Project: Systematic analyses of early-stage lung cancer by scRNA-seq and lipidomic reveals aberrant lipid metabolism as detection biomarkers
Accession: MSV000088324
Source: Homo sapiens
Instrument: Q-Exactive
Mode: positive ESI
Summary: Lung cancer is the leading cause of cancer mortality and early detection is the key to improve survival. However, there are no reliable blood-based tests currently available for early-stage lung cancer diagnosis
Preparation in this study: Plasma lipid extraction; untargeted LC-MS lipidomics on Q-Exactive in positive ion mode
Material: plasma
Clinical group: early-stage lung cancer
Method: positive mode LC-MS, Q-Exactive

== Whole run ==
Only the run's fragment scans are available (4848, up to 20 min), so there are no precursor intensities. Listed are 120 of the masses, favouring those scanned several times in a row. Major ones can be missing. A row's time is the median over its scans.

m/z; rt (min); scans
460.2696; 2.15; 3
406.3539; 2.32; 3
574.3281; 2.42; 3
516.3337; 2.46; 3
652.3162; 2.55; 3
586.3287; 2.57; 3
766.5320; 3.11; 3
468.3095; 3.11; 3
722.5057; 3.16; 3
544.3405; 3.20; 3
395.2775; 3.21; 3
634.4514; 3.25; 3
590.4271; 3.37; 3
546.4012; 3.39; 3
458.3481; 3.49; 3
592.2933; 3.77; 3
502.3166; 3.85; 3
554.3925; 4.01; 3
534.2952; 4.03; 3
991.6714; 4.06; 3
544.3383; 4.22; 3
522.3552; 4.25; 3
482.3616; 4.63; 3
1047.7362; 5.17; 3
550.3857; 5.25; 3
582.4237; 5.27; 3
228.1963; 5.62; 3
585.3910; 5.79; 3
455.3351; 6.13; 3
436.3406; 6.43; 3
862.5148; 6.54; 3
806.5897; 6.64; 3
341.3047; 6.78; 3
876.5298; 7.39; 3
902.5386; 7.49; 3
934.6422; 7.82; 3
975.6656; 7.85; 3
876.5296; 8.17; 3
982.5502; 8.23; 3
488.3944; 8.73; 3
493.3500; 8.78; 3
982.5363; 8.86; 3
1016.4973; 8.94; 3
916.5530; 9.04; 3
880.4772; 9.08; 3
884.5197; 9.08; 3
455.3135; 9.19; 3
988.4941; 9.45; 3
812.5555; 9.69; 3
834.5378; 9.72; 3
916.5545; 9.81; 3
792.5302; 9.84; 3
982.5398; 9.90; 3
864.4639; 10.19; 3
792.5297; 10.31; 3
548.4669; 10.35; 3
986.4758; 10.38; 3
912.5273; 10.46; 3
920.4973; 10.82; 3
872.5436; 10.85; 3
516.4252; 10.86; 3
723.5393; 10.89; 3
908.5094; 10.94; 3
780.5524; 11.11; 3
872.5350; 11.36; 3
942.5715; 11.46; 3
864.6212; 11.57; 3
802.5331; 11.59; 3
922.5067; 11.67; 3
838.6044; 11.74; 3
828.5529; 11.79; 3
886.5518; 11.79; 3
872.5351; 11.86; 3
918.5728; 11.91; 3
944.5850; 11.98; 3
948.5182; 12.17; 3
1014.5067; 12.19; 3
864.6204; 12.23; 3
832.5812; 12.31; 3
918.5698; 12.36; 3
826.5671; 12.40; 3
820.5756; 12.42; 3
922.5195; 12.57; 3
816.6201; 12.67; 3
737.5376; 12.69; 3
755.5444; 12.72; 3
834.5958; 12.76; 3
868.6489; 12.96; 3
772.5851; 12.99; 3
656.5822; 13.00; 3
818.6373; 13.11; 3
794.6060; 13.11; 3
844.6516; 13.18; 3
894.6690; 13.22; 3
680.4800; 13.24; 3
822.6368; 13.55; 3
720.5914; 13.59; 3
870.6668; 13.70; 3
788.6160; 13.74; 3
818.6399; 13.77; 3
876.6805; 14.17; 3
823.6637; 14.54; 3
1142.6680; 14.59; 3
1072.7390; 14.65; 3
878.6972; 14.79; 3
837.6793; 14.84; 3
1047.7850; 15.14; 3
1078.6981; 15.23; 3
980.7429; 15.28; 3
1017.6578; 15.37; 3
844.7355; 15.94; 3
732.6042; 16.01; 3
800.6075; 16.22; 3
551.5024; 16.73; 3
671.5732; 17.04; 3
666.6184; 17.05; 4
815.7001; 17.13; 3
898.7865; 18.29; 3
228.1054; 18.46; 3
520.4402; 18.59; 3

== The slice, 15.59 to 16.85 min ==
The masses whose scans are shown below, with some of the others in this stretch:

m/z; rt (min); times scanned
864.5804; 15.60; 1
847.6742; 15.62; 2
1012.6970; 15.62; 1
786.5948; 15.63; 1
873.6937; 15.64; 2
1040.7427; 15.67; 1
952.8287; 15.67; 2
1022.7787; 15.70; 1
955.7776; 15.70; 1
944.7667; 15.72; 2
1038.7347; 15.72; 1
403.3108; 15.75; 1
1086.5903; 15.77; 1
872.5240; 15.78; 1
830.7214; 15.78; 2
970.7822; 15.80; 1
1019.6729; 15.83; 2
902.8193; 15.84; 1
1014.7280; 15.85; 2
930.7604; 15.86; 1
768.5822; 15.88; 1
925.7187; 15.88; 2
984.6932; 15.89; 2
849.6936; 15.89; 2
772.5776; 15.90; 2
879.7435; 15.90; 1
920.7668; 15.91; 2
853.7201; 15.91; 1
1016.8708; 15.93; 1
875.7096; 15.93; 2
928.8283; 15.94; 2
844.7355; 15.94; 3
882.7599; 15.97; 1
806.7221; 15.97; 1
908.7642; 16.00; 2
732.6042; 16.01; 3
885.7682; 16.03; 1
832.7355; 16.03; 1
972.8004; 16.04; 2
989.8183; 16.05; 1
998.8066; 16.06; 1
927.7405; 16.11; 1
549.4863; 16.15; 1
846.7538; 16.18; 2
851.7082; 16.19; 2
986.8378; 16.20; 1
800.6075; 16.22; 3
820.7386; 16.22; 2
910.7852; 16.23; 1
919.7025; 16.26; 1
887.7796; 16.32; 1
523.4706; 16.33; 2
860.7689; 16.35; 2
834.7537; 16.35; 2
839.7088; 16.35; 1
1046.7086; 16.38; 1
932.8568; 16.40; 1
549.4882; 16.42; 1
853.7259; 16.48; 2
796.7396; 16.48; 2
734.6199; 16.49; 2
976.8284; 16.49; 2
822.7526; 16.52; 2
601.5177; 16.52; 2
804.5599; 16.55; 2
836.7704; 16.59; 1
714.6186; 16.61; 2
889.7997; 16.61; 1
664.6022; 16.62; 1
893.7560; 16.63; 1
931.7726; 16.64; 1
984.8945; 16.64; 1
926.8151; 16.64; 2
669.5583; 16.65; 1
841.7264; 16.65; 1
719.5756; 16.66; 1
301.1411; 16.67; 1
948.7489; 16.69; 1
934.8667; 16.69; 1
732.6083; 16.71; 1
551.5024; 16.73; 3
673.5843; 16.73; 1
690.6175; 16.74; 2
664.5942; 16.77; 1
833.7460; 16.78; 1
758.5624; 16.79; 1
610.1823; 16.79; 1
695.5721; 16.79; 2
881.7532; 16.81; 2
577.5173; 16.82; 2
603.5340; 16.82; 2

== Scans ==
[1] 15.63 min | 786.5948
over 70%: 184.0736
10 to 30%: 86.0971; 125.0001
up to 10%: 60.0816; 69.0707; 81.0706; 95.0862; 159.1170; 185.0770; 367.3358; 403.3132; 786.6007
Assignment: [M+H]+ of PC 36:2, C44H84NO8P; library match, given at the level the spectrum supports. Only the total of carbons and double bonds is known.
Assigned peaks:
  86.0971 C5H12N+
  125.0001 C2H6O4P+
  184.0736 C5H15NO4P+
  786.6007 precursor

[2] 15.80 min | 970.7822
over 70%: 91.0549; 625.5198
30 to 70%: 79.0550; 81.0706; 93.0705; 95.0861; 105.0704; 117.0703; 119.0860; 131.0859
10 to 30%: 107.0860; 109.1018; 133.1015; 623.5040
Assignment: Likely formula C63H100O6 ([M+NH4]+, ion C63H104NO6+). (p = 0.99). Likely class: Glycerolipids.
Assigned peaks:
  79.0550 C6H7+
  81.0706 C6H9+
  91.0549 C7H7+
  93.0705 C7H9+
  95.0861 C7H11+
  105.0704 C8H9+
  107.0860 C8H11+
  109.1018 C8H13+
  117.0703 C9H9+
  119.0860 C9H11+
  131.0859 C10H11+
  133.1015 C10H13+
  623.5040 C41H67O4+
  625.5198 C41H69O4+

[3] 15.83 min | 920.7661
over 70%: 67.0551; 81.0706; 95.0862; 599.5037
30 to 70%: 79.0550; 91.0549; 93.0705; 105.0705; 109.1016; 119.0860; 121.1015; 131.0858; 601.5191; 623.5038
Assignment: [M+NH4]+ of TG 56:8, C59H98O6 (rule-based lipid annotation).
Assigned peaks:
  67.0551 C5H7+
  79.0550 C6H7+
  81.0706 C6H9+
  91.0549 C7H7+
  93.0705 C7H9+
  95.0862 C7H11+
  105.0705 C8H9+
  109.1016 C8H13+
  119.0860 C9H11+
  121.1015 C9H13+
  131.0858 C10H11+
  599.5037 C39H67O4+
  601.5191 C39H69O4+
  623.5038 C41H67O4+

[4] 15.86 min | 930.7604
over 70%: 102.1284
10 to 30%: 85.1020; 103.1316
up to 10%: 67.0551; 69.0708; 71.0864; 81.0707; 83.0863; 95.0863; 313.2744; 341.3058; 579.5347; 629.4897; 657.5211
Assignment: Best ion formula, uncertain: C58H101NNaO6+. This ion alone may not settle the call. (p = 0.72).
Assigned peaks:
  67.0551 C5H7+
  81.0707 C6H9+
  83.0863 C6H11+
  85.1020 C6H13+
  95.0863 C7H11+
  102.1284 C6H16N+
  629.4897 C41H66NaO3+
  657.5211 C43H70NaO3+

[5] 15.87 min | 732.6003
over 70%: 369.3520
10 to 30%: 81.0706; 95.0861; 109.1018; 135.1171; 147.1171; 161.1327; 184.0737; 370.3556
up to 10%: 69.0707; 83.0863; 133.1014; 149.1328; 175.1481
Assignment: Tentative formulas, best first: C41H82NO9+ 0.68. The first would be C41H81NO9 as [M+H]+. If C41H82NO9+: fragment formulas: 369.3520 C27H45+, 175.1481 C13H19+, 161.1327 C12H17+, 149.1328 C11H17+, 147.1171 C11H15+, 135.1171 C10H15+, 133.1014 C10H13+, 109.1018 C8H13+, 95.0861 C7H11+, 83.0863 C6H11+, 81.0706 C6H9+, 69.0707 C5H9+.

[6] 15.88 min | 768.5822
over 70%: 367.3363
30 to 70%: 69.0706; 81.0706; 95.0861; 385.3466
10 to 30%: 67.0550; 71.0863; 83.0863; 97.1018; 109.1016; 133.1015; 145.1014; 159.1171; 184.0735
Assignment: Best ion formula, uncertain: C40H82NO12+. The call may need more than this one scan. (p = 0.60).
Ranked candidates for C40H78O12 [M+NH4]+:
  CCCCCCCCCCCC(=O)OCCOCCOCCOCCOCCOCCOCCOCCOCCOC(=O)CCCCCCCCC (23%)
  not listed (77%)
Assigned peaks:
  67.0550 C5H7+
  69.0706 C5H9+
  71.0863 C5H11+
  81.0706 C6H9+
  83.0863 C6H11+
  95.0861 C7H11+
  97.1018 C7H13+
  109.1016 C8H13+
  133.1015 C10H13+
  145.1014 C11H13+
  159.1171 C12H15+
  367.3363 C27H43+
  385.3466 C27H45O+

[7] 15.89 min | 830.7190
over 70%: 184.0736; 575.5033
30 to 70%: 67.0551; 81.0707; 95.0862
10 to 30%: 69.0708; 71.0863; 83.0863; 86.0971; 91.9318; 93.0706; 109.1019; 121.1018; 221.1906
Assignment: Small ions: 121.1018 C9H13+, 109.1019 C8H13+, 95.0862 C7H11+, 93.0706 C7H9+, 86.0971 C5H12N+, 83.0863 C6H11+, 81.0707 C6H9+, 71.0863 C5H11+, 69.0708 C5H9+, 67.0551 C5H7+.

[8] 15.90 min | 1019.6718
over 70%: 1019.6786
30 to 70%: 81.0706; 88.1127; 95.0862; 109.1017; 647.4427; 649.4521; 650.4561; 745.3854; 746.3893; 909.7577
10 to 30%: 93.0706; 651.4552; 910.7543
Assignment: Small ions: 109.1017 C8H13+, 95.0862 C7H11+, 93.0706 C7H9+, 88.1127 C5H14N+, 81.0706 C6H9+.

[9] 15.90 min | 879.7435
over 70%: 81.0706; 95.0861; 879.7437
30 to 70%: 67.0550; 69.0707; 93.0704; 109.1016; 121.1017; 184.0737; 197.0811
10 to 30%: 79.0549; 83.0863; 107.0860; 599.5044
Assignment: Small ions: 121.1017 C9H13+, 109.1016 C8H13+, 107.0860 C8H11+, 95.0861 C7H11+, 93.0704 C7H9+, 83.0863 C6H11+, 81.0706 C6H9+, 79.0549 C6H7+, 69.0707 C5H9+, 67.0550 C5H7+.

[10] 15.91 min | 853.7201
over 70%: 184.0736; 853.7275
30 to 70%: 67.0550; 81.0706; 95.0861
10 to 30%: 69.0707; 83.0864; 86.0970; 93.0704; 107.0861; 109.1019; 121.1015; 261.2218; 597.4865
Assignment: Precursor ion composition C50H98N2O6P+; no structure assigned.
Assigned peaks:
  67.0550 C5H7+
  69.0707 C5H9+
  81.0706 C6H9+
  83.0864 C6H11+
  86.0970 C5H12N+
  93.0704 C7H9+
  95.0861 C7H11+
  107.0861 C8H11+
  109.1019 C8H13+
  121.1015 C9H13+
  184.0736 C5H15NO4P+
  261.2218 C18H29O+
  853.7275 precursor

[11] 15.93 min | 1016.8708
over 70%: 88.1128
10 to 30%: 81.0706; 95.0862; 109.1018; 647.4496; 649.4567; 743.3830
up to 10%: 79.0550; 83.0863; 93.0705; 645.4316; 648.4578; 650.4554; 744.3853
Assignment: Small ions: 109.1018 C8H13+, 95.0862 C7H11+, 93.0705 C7H9+, 88.1128 C5H14N+, 83.0863 C6H11+, 81.0706 C6H9+.

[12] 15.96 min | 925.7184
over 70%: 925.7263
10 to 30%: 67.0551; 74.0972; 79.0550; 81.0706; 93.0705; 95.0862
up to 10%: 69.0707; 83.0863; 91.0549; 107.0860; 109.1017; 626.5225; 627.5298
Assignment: Appears at about the same time as scan 3, and together they fit one molecule, C59H98O6, as [M+NH4]+ there and [M+Na]+ here. The ion is then C59H98NaO6+.
Assigned peaks:
  67.0551 C5H7+
  69.0707 C5H9+
  79.0550 C6H7+
  81.0706 C6H9+
  83.0863 C6H11+
  91.0549 C7H7+
  93.0705 C7H9+
  95.0862 C7H11+
  107.0860 C8H11+
  109.1017 C8H13+
  925.7263 precursor

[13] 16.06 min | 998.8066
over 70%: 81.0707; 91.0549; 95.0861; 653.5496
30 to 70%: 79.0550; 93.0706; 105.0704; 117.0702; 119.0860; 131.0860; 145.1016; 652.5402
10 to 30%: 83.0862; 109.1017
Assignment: Best ion formula, uncertain: C65H108NO6+.
Assigned peaks:
  79.0550 C6H7+
  81.0707 C6H9+
  83.0862 C6H11+
  91.0549 C7H7+
  93.0706 C7H9+
  95.0861 C7H11+
  105.0704 C8H9+
  109.1017 C8H13+
  117.0702 C9H9+
  119.0860 C9H11+
  131.0860 C10H11+
  145.1016 C11H13+
  653.5496 C43H73O4+

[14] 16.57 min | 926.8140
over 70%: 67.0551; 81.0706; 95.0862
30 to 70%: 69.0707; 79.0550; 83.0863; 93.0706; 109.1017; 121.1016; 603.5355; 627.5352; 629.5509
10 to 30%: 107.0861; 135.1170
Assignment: [M+NH4]+ of TG 56:5, C59H104O6 (rule-based lipid annotation). Sum composition; the individual chains are not resolved.
Assigned peaks:
  67.0551 C5H7+
  69.0707 C5H9+
  79.0550 C6H7+
  81.0706 C6H9+
  83.0863 C6H11+
  93.0706 C7H9+
  95.0862 C7H11+
  107.0861 C8H11+
  109.1017 C8H13+
  121.1016 C9H13+
  135.1170 C10H15+
  603.5355 C39H71O4+
  627.5352 C41H71O4+
  629.5509 C41H73O4+

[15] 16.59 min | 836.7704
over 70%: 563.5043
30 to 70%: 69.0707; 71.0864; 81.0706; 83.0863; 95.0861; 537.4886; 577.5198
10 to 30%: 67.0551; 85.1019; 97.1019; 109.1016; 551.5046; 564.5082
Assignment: Lipid: TG 49:1 (C52H98O6, [M+NH4]+). Sum composition; the individual chains are not resolved.
Assigned peaks:
  67.0551 C5H7+
  69.0707 C5H9+
  71.0864 C5H11+
  81.0706 C6H9+
  83.0863 C6H11+
  85.1019 C6H13+
  95.0861 C7H11+
  97.1019 C7H13+
  109.1016 C8H13+
  537.4886 C34H65O4+
  551.5046 C35H67O4+
  563.5043 C36H67O4+
  577.5198 C37H69O4+

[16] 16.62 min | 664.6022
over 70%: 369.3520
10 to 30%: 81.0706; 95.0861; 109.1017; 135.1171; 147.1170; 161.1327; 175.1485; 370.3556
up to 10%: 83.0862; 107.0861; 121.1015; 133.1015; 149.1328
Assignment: [M+NH4]+ of CE 18:3, C45H74O2 (rule-based lipid annotation). Double-bond position and branching are not determined.
Assigned peaks:
  81.0706 C6H9+
  83.0862 C6H11+
  95.0861 C7H11+
  107.0861 C8H11+
  109.1017 C8H13+
  121.1015 C9H13+
  133.1015 C10H13+
  135.1171 C10H15+
  147.1170 C11H15+
  149.1328 C11H17+
  161.1327 C12H17+
  175.1485 C13H19+
  369.3520 C27H45+

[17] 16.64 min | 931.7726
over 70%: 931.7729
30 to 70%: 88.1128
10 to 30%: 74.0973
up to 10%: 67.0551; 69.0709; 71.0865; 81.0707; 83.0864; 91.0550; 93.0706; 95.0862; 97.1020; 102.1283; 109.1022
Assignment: Comes out with scan 14, and together they fit one molecule, C59H104O6, as [M+NH4]+ there and [M+Na]+ here. That would make the ion C59H104NaO6+.

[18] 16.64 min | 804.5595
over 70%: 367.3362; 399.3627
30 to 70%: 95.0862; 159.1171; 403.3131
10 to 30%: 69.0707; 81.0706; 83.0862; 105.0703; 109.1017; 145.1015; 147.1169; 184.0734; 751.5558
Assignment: Small ions: 109.1017 C8H13+, 105.0703 C8H9+, 95.0862 C7H11+, 83.0862 C6H11+, 81.0706 C6H9+, 69.0707 C5H9+.

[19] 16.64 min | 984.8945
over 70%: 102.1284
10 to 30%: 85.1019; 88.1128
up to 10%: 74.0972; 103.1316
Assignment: Best ion formula, uncertain: C63H118NO6+. (p = 0.86).
Assigned peaks:
  85.1019 C6H13+

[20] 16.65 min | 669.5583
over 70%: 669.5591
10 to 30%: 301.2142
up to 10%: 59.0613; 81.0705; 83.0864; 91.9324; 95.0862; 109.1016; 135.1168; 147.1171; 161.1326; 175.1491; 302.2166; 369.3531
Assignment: Elutes with scan 16, and the two masses fit one molecule, C45H74O2, as [M+NH4]+ there and [M+Na]+ here. Tentatively the lipid CE 18:3 (C45H74O2, [M+Na]+). A better scan would help confirm this. (p = 0.64).
Assigned peaks:
  81.0705 C6H9+
  83.0864 C6H11+
  95.0862 C7H11+
  109.1016 C8H13+
  135.1168 C10H15+
  147.1171 C11H15+
  161.1326 C12H17+
  175.1491 C13H19+
  301.2142 C18H30NaO2+
  669.5591 precursor

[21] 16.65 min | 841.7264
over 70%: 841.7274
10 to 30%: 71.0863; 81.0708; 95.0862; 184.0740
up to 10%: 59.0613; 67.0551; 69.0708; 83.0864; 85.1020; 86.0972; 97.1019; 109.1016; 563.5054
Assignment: Elutes with scan 15, and together they fit one molecule, C52H98O6, as [M+NH4]+ there and [M+Na]+ here. Going by this scan only: Small ions: 109.1016 C8H13+, 97.1019 C7H13+, 95.0862 C7H11+, 86.0972 C5H12N+, 85.1020 C6H13+, 83.0864 C6H11+, 81.0708 C6H9+, 71.0863 C5H11+, 69.0708 C5H9+, 67.0551 C5H7+, 59.0613 C2H7N2+.

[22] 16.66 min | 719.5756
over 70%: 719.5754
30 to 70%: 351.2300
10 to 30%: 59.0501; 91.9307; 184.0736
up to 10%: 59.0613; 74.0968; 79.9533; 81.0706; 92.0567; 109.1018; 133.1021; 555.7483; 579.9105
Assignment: Small ions: 133.1021 C10H13+, 109.1018 C8H13+, 81.0706 C6H9+, 74.0968 C4H12N+, 59.0613 C2H7N2+, 59.0501 C3H7O+.

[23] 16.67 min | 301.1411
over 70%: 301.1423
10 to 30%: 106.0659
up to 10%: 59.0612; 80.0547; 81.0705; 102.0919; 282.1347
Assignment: Best ion formula, uncertain: C16H22NaO4+. A better scan would help confirm this.

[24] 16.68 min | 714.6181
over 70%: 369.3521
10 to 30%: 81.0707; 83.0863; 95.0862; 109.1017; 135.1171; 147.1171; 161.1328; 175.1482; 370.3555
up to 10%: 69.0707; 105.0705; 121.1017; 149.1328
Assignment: Lipid: CE 22:6 (C49H76O2, [M+NH4]+).
Assigned peaks:
  69.0707 C5H9+
  81.0707 C6H9+
  83.0863 C6H11+
  95.0862 C7H11+
  105.0705 C8H9+
  109.1017 C8H13+
  121.1017 C9H13+
  135.1171 C10H15+
  147.1171 C11H15+
  149.1328 C11H17+
  161.1328 C12H17+
  175.1482 C13H19+
  369.3521 C27H45+

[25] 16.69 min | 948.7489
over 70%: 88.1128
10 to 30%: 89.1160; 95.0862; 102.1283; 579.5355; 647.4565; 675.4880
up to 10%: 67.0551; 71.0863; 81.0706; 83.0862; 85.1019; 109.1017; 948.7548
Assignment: Small ions: 109.1017 C8H13+, 102.1283 C6H16N+, 95.0862 C7H11+, 88.1128 C5H14N+, 85.1019 C6H13+, 83.0862 C6H11+, 81.0706 C6H9+, 71.0863 C5H11+.

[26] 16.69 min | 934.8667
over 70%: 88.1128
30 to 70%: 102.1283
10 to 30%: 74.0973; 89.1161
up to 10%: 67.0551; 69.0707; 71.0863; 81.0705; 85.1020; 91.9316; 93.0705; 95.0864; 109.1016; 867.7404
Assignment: Best ion formula, uncertain: C59H114NO6+. What was isolated is the M+2 isotope of that ion. (p = 0.81)

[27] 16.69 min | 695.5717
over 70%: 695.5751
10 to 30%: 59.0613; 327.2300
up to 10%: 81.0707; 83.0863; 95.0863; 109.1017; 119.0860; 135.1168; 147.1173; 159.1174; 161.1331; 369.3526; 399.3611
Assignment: Tentatively the lipid CE 20:4 (C47H76O2, [M+Na]+). (p = 0.63).
Assigned peaks:
  81.0707 C6H9+
  83.0863 C6H11+
  95.0863 C7H11+
  109.1017 C8H13+
  119.0860 C9H11+
  135.1168 C10H15+
  147.1173 C11H15+
  159.1174 C12H15+
  161.1331 C12H17+
  327.2300 C20H32NaO2+
  695.5751 precursor

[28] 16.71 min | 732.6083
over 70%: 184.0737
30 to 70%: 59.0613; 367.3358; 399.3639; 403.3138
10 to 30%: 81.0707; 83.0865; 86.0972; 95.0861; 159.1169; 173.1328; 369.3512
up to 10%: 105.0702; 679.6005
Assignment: Small ions: 105.0702 C8H9+, 95.0861 C7H11+, 86.0972 C5H12N+, 83.0865 C6H11+, 81.0707 C6H9+, 59.0613 C2H7N2+.

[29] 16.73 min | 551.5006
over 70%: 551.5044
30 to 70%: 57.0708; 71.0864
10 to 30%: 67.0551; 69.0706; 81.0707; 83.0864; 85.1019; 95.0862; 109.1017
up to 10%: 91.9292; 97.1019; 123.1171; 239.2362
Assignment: Best ion formula, uncertain: C35H67O4+.
Assigned peaks:
  57.0708 C4H9+
  67.0551 C5H7+
  69.0706 C5H9+
  71.0864 C5H11+
  81.0707 C6H9+
  83.0864 C6H11+
  85.1019 C6H13+
  95.0862 C7H11+
  97.1019 C7H13+
  109.1017 C8H13+
  123.1171 C9H15+
  239.2362 C16H31O+
  551.5044 precursor

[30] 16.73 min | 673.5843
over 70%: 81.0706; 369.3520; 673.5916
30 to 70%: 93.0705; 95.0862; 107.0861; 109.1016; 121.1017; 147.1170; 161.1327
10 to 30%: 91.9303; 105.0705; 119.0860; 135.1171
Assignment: Probably CE 20:4, C47H76O2, as [M+H]+. (p = 0.82).
Assigned peaks:
  81.0706 C6H9+
  93.0705 C7H9+
  95.0862 C7H11+
  105.0705 C8H9+
  107.0861 C8H11+
  109.1016 C8H13+
  119.0860 C9H11+
  121.1017 C9H13+
  135.1171 C10H15+
  147.1170 C11H15+
  161.1327 C12H17+
  369.3520 C27H45+
  673.5916 precursor

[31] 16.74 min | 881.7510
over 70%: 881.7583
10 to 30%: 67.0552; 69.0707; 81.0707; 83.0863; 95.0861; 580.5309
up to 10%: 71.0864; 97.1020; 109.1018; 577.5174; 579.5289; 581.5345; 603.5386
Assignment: Likely formula C55H102O6 ([M+Na]+, ion C55H102NaO6+). (p = 0.88). Likely class: Glycerolipids.
Assigned peaks:
  67.0552 C5H7+
  69.0707 C5H9+
  71.0864 C5H11+
  81.0707 C6H9+
  83.0863 C6H11+
  95.0861 C7H11+
  97.1020 C7H13+
  109.1018 C8H13+
  881.7583 precursor

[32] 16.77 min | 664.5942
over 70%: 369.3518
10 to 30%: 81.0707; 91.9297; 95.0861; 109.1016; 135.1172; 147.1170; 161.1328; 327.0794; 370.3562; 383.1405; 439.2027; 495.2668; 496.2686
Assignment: Small ions: 135.1172 C10H15+, 109.1016 C8H13+, 95.0861 C7H11+, 81.0707 C6H9+.

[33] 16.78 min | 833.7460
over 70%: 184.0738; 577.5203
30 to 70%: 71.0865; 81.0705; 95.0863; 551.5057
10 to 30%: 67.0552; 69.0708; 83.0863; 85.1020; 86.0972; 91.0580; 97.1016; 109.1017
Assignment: Small ions: 109.1017 C8H13+, 97.1016 C7H13+, 95.0863 C7H11+, 86.0972 C5H12N+, 85.1020 C6H13+, 83.0863 C6H11+, 81.0705 C6H9+, 71.0865 C5H11+, 69.0708 C5H9+, 67.0552 C5H7+.

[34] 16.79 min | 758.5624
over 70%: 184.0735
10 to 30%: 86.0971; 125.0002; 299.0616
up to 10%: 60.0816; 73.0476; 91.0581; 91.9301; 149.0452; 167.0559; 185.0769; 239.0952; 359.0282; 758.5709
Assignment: [M+H]+ of PC 34:2, C42H80NO8P. (p = 0.95).
Assigned peaks:
  86.0971 C5H12N+
  125.0002 C2H6O4P+
  184.0735 C5H15NO4P+
  758.5709 precursor

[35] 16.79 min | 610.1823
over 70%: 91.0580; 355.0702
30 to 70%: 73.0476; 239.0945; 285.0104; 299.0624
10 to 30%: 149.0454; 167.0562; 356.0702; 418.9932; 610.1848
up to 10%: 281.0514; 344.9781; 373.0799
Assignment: Reads as siloxane background ion. (p = 0.95)

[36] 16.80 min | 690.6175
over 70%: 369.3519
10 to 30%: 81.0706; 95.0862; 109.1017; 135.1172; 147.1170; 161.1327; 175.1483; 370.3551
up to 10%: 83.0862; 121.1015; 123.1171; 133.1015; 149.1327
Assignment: Elutes with scan 27, and the two masses fit one molecule, C47H76O2, as [M+Na]+ there and [M+NH4]+ here. Level 3: CE 20:4 | C47H76O2 | [M+NH4]+. Double-bond position and branching are not determined.
Assigned peaks:
  81.0706 C6H9+
  83.0862 C6H11+
  95.0862 C7H11+
  109.1017 C8H13+
  121.1015 C9H13+
  123.1171 C9H15+
  133.1015 C10H13+
  135.1172 C10H15+
  147.1170 C11H15+
  149.1327 C11H17+
  161.1327 C12H17+
  175.1483 C13H19+
  369.3519 C27H45+

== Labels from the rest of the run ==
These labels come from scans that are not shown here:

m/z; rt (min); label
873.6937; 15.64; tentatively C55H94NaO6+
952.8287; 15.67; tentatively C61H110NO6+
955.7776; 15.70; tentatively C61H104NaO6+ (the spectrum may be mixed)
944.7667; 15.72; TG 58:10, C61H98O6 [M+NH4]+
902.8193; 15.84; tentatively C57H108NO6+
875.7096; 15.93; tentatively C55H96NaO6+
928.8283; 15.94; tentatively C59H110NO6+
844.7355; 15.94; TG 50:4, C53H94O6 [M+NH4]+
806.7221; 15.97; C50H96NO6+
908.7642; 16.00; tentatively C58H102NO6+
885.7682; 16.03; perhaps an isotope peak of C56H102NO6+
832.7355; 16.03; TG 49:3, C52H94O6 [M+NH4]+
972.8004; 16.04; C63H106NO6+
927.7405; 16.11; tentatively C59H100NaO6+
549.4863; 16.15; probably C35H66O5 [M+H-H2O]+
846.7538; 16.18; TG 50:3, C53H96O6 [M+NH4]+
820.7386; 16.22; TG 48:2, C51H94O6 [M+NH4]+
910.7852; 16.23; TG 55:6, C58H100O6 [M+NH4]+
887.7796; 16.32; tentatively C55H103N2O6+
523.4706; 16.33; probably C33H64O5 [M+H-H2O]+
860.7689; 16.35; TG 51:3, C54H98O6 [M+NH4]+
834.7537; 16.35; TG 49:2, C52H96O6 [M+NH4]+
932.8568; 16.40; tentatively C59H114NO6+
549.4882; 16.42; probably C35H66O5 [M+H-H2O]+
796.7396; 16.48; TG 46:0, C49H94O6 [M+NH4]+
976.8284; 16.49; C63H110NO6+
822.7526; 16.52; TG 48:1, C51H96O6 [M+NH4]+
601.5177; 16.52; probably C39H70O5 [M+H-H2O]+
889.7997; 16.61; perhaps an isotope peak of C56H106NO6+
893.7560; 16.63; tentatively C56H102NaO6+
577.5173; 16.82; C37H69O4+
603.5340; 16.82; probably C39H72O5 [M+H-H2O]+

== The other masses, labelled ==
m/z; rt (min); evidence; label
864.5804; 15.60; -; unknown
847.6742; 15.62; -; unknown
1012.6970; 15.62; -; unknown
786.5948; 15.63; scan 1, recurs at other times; putatively PC 36:2, C44H84NO8P [M+H]+ (perhaps background, or a peak's tail)
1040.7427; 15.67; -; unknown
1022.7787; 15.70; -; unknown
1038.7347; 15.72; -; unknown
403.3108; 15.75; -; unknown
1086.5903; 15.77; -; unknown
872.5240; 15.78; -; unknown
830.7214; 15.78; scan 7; unknown
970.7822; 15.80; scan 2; probably C63H100O6 [M+NH4]+
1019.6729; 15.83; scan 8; unknown
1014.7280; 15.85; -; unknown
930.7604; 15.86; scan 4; tentatively C58H101NNaO6+
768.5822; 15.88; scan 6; tentatively C40H82NO12+
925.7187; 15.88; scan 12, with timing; probably [M+Na]+ of the molecule that gives 920.7668 (TG 56:8)
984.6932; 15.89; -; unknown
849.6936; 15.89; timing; probably [M+Na]+ of the molecule that gives 844.7355 (TG 50:4)
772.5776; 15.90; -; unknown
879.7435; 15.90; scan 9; unknown
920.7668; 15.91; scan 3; TG 56:8, C59H98O6 [M+NH4]+
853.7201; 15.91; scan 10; C50H98N2O6P+
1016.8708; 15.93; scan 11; unknown
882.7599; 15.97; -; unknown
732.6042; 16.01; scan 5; unknown
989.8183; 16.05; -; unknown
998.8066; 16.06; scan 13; tentatively C65H108NO6+
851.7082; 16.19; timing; probably [M+Na]+ of the molecule that gives 846.7538 (TG 50:3)
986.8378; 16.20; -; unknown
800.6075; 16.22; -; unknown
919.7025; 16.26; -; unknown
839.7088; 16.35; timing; probably [M+Na]+ of the molecule that gives 834.7537 (TG 49:2)
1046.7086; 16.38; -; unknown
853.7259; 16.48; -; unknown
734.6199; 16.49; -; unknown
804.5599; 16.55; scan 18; unknown
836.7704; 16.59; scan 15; TG 49:1, C52H98O6 [M+NH4]+
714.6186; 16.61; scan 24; CE 22:6, C49H76O2 [M+NH4]+
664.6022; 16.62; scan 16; CE 18:3, C45H74O2 [M+NH4]+
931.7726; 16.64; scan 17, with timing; probably [M+Na]+ of the molecule that gives 926.8151 (TG 56:5)
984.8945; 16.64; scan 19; tentatively C63H118NO6+
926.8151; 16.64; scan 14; TG 56:5, C59H104O6 [M+NH4]+
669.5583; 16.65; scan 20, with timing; probably [M+Na]+ of the molecule that gives 664.6022 (CE 18:3)
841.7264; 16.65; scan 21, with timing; probably [M+Na]+ of the molecule that gives 836.7704 (TG 49:1)
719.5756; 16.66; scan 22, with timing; probably [M+Na]+ of the molecule that gives 714.6186 (CE 22:6)
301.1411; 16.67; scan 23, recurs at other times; tentatively C16H22NaO4+ (perhaps background, or a peak's tail)
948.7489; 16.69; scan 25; unknown
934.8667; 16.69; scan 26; perhaps an isotope peak of C59H114NO6+
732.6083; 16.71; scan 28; unknown
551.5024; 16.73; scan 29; tentatively C35H67O4+
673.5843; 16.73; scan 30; likely CE 20:4, C47H76O2 [M+H]+
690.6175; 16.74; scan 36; CE 20:4, C47H76O2 [M+NH4]+
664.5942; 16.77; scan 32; unknown
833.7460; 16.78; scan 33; unknown
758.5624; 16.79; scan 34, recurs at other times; PC 34:2, C42H80NO8P [M+H]+ (perhaps background, or a peak's tail)
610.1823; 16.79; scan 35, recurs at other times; probably a siloxane background ion (perhaps background, or a peak's tail)
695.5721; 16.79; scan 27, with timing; probably [M+Na]+ of the molecule that gives 690.6175 (CE 20:4)
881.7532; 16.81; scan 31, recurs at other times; probably C55H102O6 [M+Na]+ (perhaps background, or a peak's tail)

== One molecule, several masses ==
- At 15.91 min, 2 masses probably come from one molecule, TG 56:8 (C59H98O6): 920.7668 [M+NH4]+ and 925.7187 [M+Na]+.
- At 15.94 min, 2 masses probably come from one molecule, TG 50:4 (C53H94O6): 844.7355 [M+NH4]+ and 849.6936 [M+Na]+.
- At 16.18 min, 2 masses probably come from one molecule, TG 50:3 (C53H96O6): 846.7538 [M+NH4]+ and 851.7082 [M+Na]+.
- At 16.35 min, 2 masses probably come from one molecule, TG 49:2 (C52H96O6): 834.7537 [M+NH4]+ and 839.7088 [M+Na]+.
- At 16.59 min, 2 masses probably come from one molecule, TG 49:1 (C52H98O6): 836.7704 [M+NH4]+ and 841.7264 [M+Na]+.
- At 16.61 min, 2 masses probably come from one molecule, CE 22:6 (C49H76O2): 714.6186 [M+NH4]+ and 719.5756 [M+Na]+.
- At 16.62 min, 2 masses probably come from one molecule, CE 18:3 (C45H74O2): 664.6022 [M+NH4]+ and 669.5583 [M+Na]+.
- At 16.64 min, 2 masses probably come from one molecule, TG 56:5 (C59H104O6): 926.8151 [M+NH4]+ and 931.7726 [M+Na]+.
- At 16.74 min, 2 masses probably come from one molecule, CE 20:4 (C47H76O2): 690.6175 [M+NH4]+ and 695.5721 [M+Na]+.